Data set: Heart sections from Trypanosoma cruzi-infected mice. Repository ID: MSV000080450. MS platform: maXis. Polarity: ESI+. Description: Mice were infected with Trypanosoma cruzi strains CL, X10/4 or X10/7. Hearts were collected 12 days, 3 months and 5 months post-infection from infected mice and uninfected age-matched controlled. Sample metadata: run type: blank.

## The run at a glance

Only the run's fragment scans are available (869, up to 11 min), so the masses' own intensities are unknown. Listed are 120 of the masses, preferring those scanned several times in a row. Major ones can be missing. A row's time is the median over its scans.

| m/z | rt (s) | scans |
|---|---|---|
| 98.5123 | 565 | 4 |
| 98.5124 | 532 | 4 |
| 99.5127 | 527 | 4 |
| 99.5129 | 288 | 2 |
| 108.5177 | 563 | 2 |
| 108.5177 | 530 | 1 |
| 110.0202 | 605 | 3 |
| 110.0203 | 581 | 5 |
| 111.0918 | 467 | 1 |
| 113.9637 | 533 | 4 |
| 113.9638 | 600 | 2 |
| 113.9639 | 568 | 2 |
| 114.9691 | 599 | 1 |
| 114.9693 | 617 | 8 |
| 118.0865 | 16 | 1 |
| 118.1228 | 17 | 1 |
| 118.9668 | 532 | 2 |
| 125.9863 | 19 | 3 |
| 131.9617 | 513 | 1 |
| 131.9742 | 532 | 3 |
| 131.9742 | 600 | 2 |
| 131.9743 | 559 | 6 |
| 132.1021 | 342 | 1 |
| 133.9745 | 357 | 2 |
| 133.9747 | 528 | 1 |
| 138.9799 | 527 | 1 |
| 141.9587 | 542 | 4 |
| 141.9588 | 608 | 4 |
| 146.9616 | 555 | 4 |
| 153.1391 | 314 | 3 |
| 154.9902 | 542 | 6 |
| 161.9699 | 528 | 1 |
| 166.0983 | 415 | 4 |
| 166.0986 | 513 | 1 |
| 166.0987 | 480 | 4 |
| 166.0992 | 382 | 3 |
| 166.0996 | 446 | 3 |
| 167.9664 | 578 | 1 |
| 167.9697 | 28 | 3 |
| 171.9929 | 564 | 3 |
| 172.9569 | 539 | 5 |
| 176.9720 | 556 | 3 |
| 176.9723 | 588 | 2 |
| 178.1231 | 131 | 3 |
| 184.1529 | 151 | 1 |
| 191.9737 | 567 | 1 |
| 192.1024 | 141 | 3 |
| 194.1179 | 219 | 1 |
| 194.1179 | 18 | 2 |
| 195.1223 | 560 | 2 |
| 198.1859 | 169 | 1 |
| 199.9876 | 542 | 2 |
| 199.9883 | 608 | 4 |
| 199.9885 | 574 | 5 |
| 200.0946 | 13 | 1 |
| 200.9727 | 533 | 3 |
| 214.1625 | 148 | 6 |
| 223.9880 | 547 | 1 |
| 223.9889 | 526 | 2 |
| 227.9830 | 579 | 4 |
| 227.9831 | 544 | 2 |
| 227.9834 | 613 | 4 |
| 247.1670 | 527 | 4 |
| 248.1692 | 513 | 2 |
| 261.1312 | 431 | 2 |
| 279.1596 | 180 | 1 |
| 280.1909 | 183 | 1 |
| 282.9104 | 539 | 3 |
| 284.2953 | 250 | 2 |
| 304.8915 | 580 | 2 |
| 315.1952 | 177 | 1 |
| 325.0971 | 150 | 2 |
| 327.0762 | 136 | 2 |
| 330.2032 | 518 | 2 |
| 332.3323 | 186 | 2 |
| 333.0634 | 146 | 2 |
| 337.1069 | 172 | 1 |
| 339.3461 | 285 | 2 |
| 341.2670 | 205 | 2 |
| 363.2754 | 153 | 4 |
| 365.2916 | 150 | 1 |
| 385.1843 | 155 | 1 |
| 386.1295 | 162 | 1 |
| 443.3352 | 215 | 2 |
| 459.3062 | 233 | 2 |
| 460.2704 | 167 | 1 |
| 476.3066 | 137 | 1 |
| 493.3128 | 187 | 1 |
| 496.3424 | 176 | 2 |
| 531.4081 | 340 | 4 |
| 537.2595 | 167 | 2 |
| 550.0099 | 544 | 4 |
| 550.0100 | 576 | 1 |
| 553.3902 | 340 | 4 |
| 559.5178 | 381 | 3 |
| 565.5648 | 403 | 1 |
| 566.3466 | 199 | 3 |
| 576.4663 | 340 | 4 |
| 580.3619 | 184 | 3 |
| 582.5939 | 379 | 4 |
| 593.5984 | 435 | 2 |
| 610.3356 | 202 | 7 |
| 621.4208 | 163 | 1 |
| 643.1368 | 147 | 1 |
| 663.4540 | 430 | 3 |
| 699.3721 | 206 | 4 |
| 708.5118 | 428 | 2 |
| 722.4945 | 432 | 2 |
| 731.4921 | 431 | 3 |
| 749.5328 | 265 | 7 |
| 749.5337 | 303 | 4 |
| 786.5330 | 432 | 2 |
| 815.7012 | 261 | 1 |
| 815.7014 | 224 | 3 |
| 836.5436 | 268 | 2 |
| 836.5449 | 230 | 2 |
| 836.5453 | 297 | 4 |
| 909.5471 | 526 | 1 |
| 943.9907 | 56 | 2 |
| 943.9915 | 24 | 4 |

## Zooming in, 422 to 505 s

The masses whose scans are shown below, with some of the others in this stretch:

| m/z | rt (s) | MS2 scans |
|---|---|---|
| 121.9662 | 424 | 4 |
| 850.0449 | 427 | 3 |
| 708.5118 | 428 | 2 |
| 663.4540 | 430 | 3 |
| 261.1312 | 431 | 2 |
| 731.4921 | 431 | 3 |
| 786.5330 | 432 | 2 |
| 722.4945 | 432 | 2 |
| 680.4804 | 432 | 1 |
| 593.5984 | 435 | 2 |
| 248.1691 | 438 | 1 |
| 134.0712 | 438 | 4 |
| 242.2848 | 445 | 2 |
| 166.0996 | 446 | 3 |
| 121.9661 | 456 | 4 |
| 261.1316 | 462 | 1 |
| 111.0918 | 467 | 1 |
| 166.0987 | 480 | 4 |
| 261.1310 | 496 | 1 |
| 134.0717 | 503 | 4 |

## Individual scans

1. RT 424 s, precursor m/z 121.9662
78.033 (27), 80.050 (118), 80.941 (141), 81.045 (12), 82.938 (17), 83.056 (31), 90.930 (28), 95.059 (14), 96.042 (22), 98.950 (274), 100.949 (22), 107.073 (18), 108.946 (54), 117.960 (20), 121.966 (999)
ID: Reads as inorganic or metal-containing ion.

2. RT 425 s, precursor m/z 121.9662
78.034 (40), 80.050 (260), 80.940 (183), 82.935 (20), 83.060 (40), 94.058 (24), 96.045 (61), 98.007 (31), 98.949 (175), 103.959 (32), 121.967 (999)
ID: Reads as inorganic or metal-containing ion. This scan alone may not settle the call.

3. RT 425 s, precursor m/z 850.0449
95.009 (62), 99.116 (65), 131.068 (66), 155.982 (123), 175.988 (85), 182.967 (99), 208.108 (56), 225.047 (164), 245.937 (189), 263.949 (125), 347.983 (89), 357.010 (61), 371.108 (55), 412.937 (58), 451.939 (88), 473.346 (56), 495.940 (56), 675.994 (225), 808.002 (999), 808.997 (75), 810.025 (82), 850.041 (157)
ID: Mass differences fit C3H6 to 808.002. No confident formula. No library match.

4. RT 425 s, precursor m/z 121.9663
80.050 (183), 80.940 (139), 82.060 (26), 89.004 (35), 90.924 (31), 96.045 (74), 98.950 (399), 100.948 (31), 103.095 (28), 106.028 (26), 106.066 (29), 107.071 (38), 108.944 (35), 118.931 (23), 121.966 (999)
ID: Reads as inorganic or metal-containing ion.

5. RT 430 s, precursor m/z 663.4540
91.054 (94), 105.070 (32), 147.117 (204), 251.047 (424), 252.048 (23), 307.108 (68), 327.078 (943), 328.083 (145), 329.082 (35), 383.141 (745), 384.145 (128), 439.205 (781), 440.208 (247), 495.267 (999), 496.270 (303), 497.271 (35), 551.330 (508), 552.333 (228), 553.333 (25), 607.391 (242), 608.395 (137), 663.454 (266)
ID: Level 3: C42H63O4P | [M+H]+ | Tris(2,4-di-tert-butylphenyl)phosphate or isomer | CC(C)(C)c1ccc(OP(=O)(Oc2ccc(C(C)(C)C)cc2C(C)(C)C)Oc2ccc(C(C)(C)C)cc2C(C)(C)C)c(C(C)(C)C)c1.
Assigned peaks: 383.141 = C22H24O4P+; 439.205 = C26H32O4P+; 495.267 = C30H40O4P+; 551.330 = C34H48O4P+; 607.391 = C38H56O4P+ loss of C4H8; 663.454 = C42H64O4P+ precursor

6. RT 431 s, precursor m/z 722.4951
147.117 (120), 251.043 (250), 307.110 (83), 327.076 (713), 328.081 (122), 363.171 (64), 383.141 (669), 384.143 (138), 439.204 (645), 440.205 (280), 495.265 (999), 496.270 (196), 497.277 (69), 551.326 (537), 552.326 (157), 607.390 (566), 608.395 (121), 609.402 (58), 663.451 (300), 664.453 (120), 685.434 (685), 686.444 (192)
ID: Best ion formula, uncertain: C37H73NO10P+. This scan alone may not settle the call.

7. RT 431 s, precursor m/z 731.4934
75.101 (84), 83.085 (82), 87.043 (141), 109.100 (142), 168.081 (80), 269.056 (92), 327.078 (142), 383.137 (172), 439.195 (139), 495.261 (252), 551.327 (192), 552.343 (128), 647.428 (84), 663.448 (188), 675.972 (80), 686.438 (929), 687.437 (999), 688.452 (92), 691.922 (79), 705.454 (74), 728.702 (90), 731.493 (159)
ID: Mass differences fit C2H7N to 686.438. No confident formula. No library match.

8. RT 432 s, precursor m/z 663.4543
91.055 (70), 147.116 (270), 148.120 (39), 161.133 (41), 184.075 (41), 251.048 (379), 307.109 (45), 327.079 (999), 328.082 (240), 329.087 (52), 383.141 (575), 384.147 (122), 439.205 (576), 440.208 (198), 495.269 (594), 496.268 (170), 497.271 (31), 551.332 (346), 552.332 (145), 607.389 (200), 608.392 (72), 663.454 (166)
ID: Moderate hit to Tris(2,4-di-tert-butylphenyl)phosphate, CC(C)(C)c1ccc(OP(=O)(Oc2ccc(C(C)(C)C)cc2C(C)(C)C)Oc2ccc(C(C)(C)C)cc2C(C)(C)C)c(C(C)(C)C)c1; C42H63O4P as [M+H]+. The formula is firmer than the structure. Belongs to Organic phosphoric acids and derivatives.
Assigned peaks: 383.141 = C22H24O4P+; 439.205 = C26H32O4P+; 495.269 = C30H40O4P+; 551.332 = C34H48O4P+; 607.389 = C38H56O4P+ loss of C4H8; 663.454 = C42H64O4P+ precursor

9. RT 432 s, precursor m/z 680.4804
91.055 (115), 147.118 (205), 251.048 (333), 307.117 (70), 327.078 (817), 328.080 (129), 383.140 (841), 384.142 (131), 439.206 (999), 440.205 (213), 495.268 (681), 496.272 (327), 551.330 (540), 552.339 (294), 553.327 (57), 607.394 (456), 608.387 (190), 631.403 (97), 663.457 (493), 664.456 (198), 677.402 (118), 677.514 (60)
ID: Elutes with scan 5, and together they fit one molecule, C42H63O4P, as [M+H]+ there and [M+NH4]+ here. [M+NH4]+ of C42H63O4P, probably Tris(2,4-di-tert-butylphenyl)phosphate, CC(C)(C)c1ccc(OP(=O)(Oc2ccc(C(C)(C)C)cc2C(C)(C)C)Oc2ccc(C(C)(C)C)cc2C(C)(C)C)c(C(C)(C)C)c1. Likely class: Organic phosphoric acids and derivatives.
Ranked candidates for C42H63O4P [M+NH4]+: Tris(2,4-di-tert-butylphenyl)phosphate, CC(C)(C)c1ccc(OP(=O)(Oc2ccc(C(C)(C)C)cc2C(C)(C)C)Oc2ccc(C(C)(C)C)cc2C(C)(C)C)c(C(C)(C)C)c1 0.70; none of these 0.30
Assigned peaks: 91.055 = C7H7+; 147.118 = C11H15+; 383.140 = C22H24O4P+; 439.206 = C26H32O4P+; 495.268 = C30H40O4P+; 551.330 = C34H48O4P+; 607.394 = C38H56O4P+ loss of C4H11N; 608.387 = C37H55NO4P+ loss of C5H12; 663.457 = C42H64O4P+ loss of NH3; 664.456 = C41H63NO4P+ loss of CH4

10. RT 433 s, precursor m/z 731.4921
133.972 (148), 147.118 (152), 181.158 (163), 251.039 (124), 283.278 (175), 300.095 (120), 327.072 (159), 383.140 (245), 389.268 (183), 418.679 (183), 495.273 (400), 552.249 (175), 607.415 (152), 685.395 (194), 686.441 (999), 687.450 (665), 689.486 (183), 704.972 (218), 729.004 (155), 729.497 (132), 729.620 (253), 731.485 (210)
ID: Best ion formula, uncertain: C41H73NaO7P+. Another ion of the same compound would help confirm this. Much of the strong signal is not assigned to this ion.

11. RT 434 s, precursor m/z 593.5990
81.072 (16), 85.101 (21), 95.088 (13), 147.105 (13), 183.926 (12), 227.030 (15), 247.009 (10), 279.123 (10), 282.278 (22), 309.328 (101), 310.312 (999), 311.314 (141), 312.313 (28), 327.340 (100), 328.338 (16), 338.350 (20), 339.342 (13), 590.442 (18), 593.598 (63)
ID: [M+H]+ of C38H76N2O2; probably CCCCCCCCCCCCCCCCCC(=O)NCCNC(=O)CCCCCCCCCCCCCCCCC or a near isomer.
Assigned peaks: 309.328 = C20H41N2+; 310.312 = C20H40NO+; 327.340 = C20H43N2O+; 593.598 = C38H77N2O2+ precursor

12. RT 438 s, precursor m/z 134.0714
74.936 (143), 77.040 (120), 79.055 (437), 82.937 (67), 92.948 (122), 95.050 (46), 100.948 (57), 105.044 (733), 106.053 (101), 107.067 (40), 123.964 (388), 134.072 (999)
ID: Likely formula C7H7N3 ([M+H]+, ion C7H8N3+).
Assigned peaks: 77.040 = C6H5+ loss of CH3N3; 79.055 = C6H7+ loss of CHN3; 105.044 = C6H5N2+ loss of CH3N; 134.072 = C7H8N3+ precursor

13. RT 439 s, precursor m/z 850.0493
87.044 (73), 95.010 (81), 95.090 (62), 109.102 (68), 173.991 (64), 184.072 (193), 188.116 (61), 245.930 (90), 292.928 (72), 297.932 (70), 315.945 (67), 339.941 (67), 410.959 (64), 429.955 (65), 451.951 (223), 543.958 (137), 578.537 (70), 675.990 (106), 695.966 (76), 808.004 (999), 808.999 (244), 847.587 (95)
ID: Mass differences fit C3H6 to 808.004. No confident formula. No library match.

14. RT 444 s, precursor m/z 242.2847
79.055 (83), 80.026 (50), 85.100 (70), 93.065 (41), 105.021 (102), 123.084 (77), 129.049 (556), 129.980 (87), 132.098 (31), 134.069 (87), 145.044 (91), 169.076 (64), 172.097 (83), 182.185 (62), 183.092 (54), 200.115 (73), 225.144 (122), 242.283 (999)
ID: Best ion formula, uncertain: C16H36N+.

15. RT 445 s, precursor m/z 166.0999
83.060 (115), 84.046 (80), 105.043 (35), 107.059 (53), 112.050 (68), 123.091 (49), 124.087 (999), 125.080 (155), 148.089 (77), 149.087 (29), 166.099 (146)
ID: Likely formula C8H11N3O ([M+H]+, ion C8H12N3O+).
Ranked candidates for C8H11N3O [M+H]+: CC(=O)Nc1ccc(C)c(N)n1 (in silico) 0.08; N-(2,4-diaminophenyl)acetamide, CC(=O)Nc1ccc(N)cc1N 0.08; CC(=O)Nc1nc(N)ccc1C (in silico) 0.04; CC(=O)Nc1cc(C)cc(N)n1 (in silico) 0.04; none of these 0.76
Assigned peaks: 83.060 = C4H7N2+ loss of C4H5NO; 107.059 = C6H7N2+ loss of C2H5NO; 112.050 = C4H6N3O+ loss of C4H6; 123.091 = C7H11N2+ loss of HNCO; 124.087 = C6H10N3+ loss of C2H2O; 166.099 = C8H12N3O+ precursor

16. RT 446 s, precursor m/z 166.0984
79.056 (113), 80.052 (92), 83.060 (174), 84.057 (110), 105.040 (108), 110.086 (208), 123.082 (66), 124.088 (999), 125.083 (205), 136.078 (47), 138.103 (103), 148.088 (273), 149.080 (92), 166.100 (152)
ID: Likely formula C8H11N3O ([M+H]+, ion C8H12N3O+).
Assigned peaks: 79.056 = C6H7+ loss of C2H5N3O; 83.060 = C4H7N2+ loss of C4H5NO; 124.088 = C6H10N3+ loss of C2H2O; 138.103 = C7H12N3+ loss of CO; 148.088 = C8H10N3+ loss of H2O

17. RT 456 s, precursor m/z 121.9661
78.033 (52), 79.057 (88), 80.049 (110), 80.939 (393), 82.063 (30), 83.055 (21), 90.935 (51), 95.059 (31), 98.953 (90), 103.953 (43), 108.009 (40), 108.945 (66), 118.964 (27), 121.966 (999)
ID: Reads as inorganic or metal-containing ion.

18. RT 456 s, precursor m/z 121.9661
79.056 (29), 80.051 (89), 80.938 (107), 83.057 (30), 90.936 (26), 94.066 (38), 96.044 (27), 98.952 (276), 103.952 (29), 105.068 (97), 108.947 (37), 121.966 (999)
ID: Reads as inorganic or metal-containing ion.

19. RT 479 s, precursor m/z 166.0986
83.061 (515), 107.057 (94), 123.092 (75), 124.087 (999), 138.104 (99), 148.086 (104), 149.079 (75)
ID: Likely formula C8H11N3O ([M+H]+, ion C8H12N3O+).
Ranked candidates for C8H11N3O [M+H]+: N-(2,5-dimethylpyrimidin-4-yl)acetamide, CC(=O)Nc1nc(C)ncc1C (in silico) 0.07; CC(=O)Nc1cnc(C)nc1C (in silico) 0.04; none of these 0.89
Assigned peaks: 83.061 = C4H7N2+ loss of C4H5NO; 123.092 = C7H11N2+ loss of HNCO; 124.087 = C6H10N3+ loss of C2H2O; 138.104 = C7H12N3+ loss of CO; 148.086 = C8H10N3+ loss of H2O

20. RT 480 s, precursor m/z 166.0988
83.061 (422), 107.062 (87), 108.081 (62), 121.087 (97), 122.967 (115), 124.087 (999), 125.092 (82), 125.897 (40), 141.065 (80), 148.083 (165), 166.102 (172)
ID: Likely formula C8H11N3O ([M+H]+, ion C8H12N3O+). Likely class: Organonitrogen compounds.
Ranked candidates for C8H11N3O [M+H]+: N-(4,6-dimethylpyrimidin-2-yl)acetamide, CC(=O)Nc1nc(C)cc(C)n1 0.05; N-(2,5-dimethylpyrimidin-4-yl)acetamide, CC(=O)Nc1nc(C)ncc1C (in silico) 0.05; none of these 0.90
Assigned peaks: 83.061 = C4H7N2+ loss of C4H5NO; 107.062 = C6H7N2+ loss of C2H5NO; 108.081 = C7H10N+ loss of CH2N2O; 124.087 = C6H10N3+ loss of C2H2O

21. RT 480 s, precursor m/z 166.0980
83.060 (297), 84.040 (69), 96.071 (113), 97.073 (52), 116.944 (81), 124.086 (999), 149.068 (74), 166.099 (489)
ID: Likely formula C8H11N3O ([M+H]+, ion C8H12N3O+).
Assigned peaks: 83.060 = C4H7N2+ loss of C4H5NO; 124.086 = C6H10N3+ loss of C2H2O; 166.099 = C8H12N3O+ precursor

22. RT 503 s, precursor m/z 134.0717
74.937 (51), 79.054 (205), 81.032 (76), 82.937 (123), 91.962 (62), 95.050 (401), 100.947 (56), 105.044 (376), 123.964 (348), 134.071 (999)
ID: Likely formula C7H7N3 ([M+H]+, ion C7H8N3+).
Ranked candidates for C7H7N3 [M+H]+: 1-Methylbenzotriazole, Cn1nnc2ccccc21 0.06; 4-Methyl-1H-benzotriazole, Cc1cccc2n[nH]nc12 0.05; none of these 0.89
Assigned peaks: 79.054 = C6H7+ loss of CHN3; 105.044 = C6H5N2+ loss of CH3N; 134.071 = C7H8N3+ precursor

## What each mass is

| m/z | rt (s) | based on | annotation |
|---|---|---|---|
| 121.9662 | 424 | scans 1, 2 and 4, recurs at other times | probably an inorganic or metal-containing ion (perhaps background, or a peak's tail) |
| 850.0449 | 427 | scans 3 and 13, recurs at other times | unknown (perhaps background, or a peak's tail) |
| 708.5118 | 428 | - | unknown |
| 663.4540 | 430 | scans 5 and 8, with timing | probably [M+H]+ of the molecule that gives 680.4804 (likely Tris(2,4-di-tert-butylphenyl)phosphate), usually a lab contaminant |
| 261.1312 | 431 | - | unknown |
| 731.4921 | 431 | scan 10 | tentatively C41H73NaO7P+ (the spectrum may be mixed) |
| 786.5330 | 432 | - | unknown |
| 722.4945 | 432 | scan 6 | tentatively C37H73NO10P+ |
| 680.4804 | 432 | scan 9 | likely Tris(2,4-di-tert-butylphenyl)phosphate, C42H63O4P [M+NH4]+, usually a lab contaminant |
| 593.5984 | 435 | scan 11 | likely CCCCCCCCCCCCCCCCCC(=O)NCCNC(=O)CCCCCCCCCCCCCCCCC or an isomer, C38H76N2O2 [M+H]+, usually a lab contaminant |
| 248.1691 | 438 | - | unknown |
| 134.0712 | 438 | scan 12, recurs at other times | probably C7H7N3 [M+H]+ (perhaps background, or a peak's tail) |
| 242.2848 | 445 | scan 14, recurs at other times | tentatively C16H36N+ (perhaps background, or a peak's tail) |
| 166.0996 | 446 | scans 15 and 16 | probably C8H11N3O [M+H]+ |
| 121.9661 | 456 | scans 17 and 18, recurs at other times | probably an inorganic or metal-containing ion (perhaps background, or a peak's tail) |
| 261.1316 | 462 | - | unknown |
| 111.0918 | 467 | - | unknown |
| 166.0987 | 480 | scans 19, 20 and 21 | probably C8H11N3O [M+H]+ |
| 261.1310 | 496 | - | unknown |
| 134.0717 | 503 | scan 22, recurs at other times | probably C7H7N3 [M+H]+ (perhaps background, or a peak's tail) |

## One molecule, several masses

- At 432 s, 2 masses probably come from one molecule, likely Tris(2,4-di-tert-butylphenyl)phosphate (C42H63O4P), usually a lab contaminant: 680.4804 [M+NH4]+ and 663.4540 [M+H]+.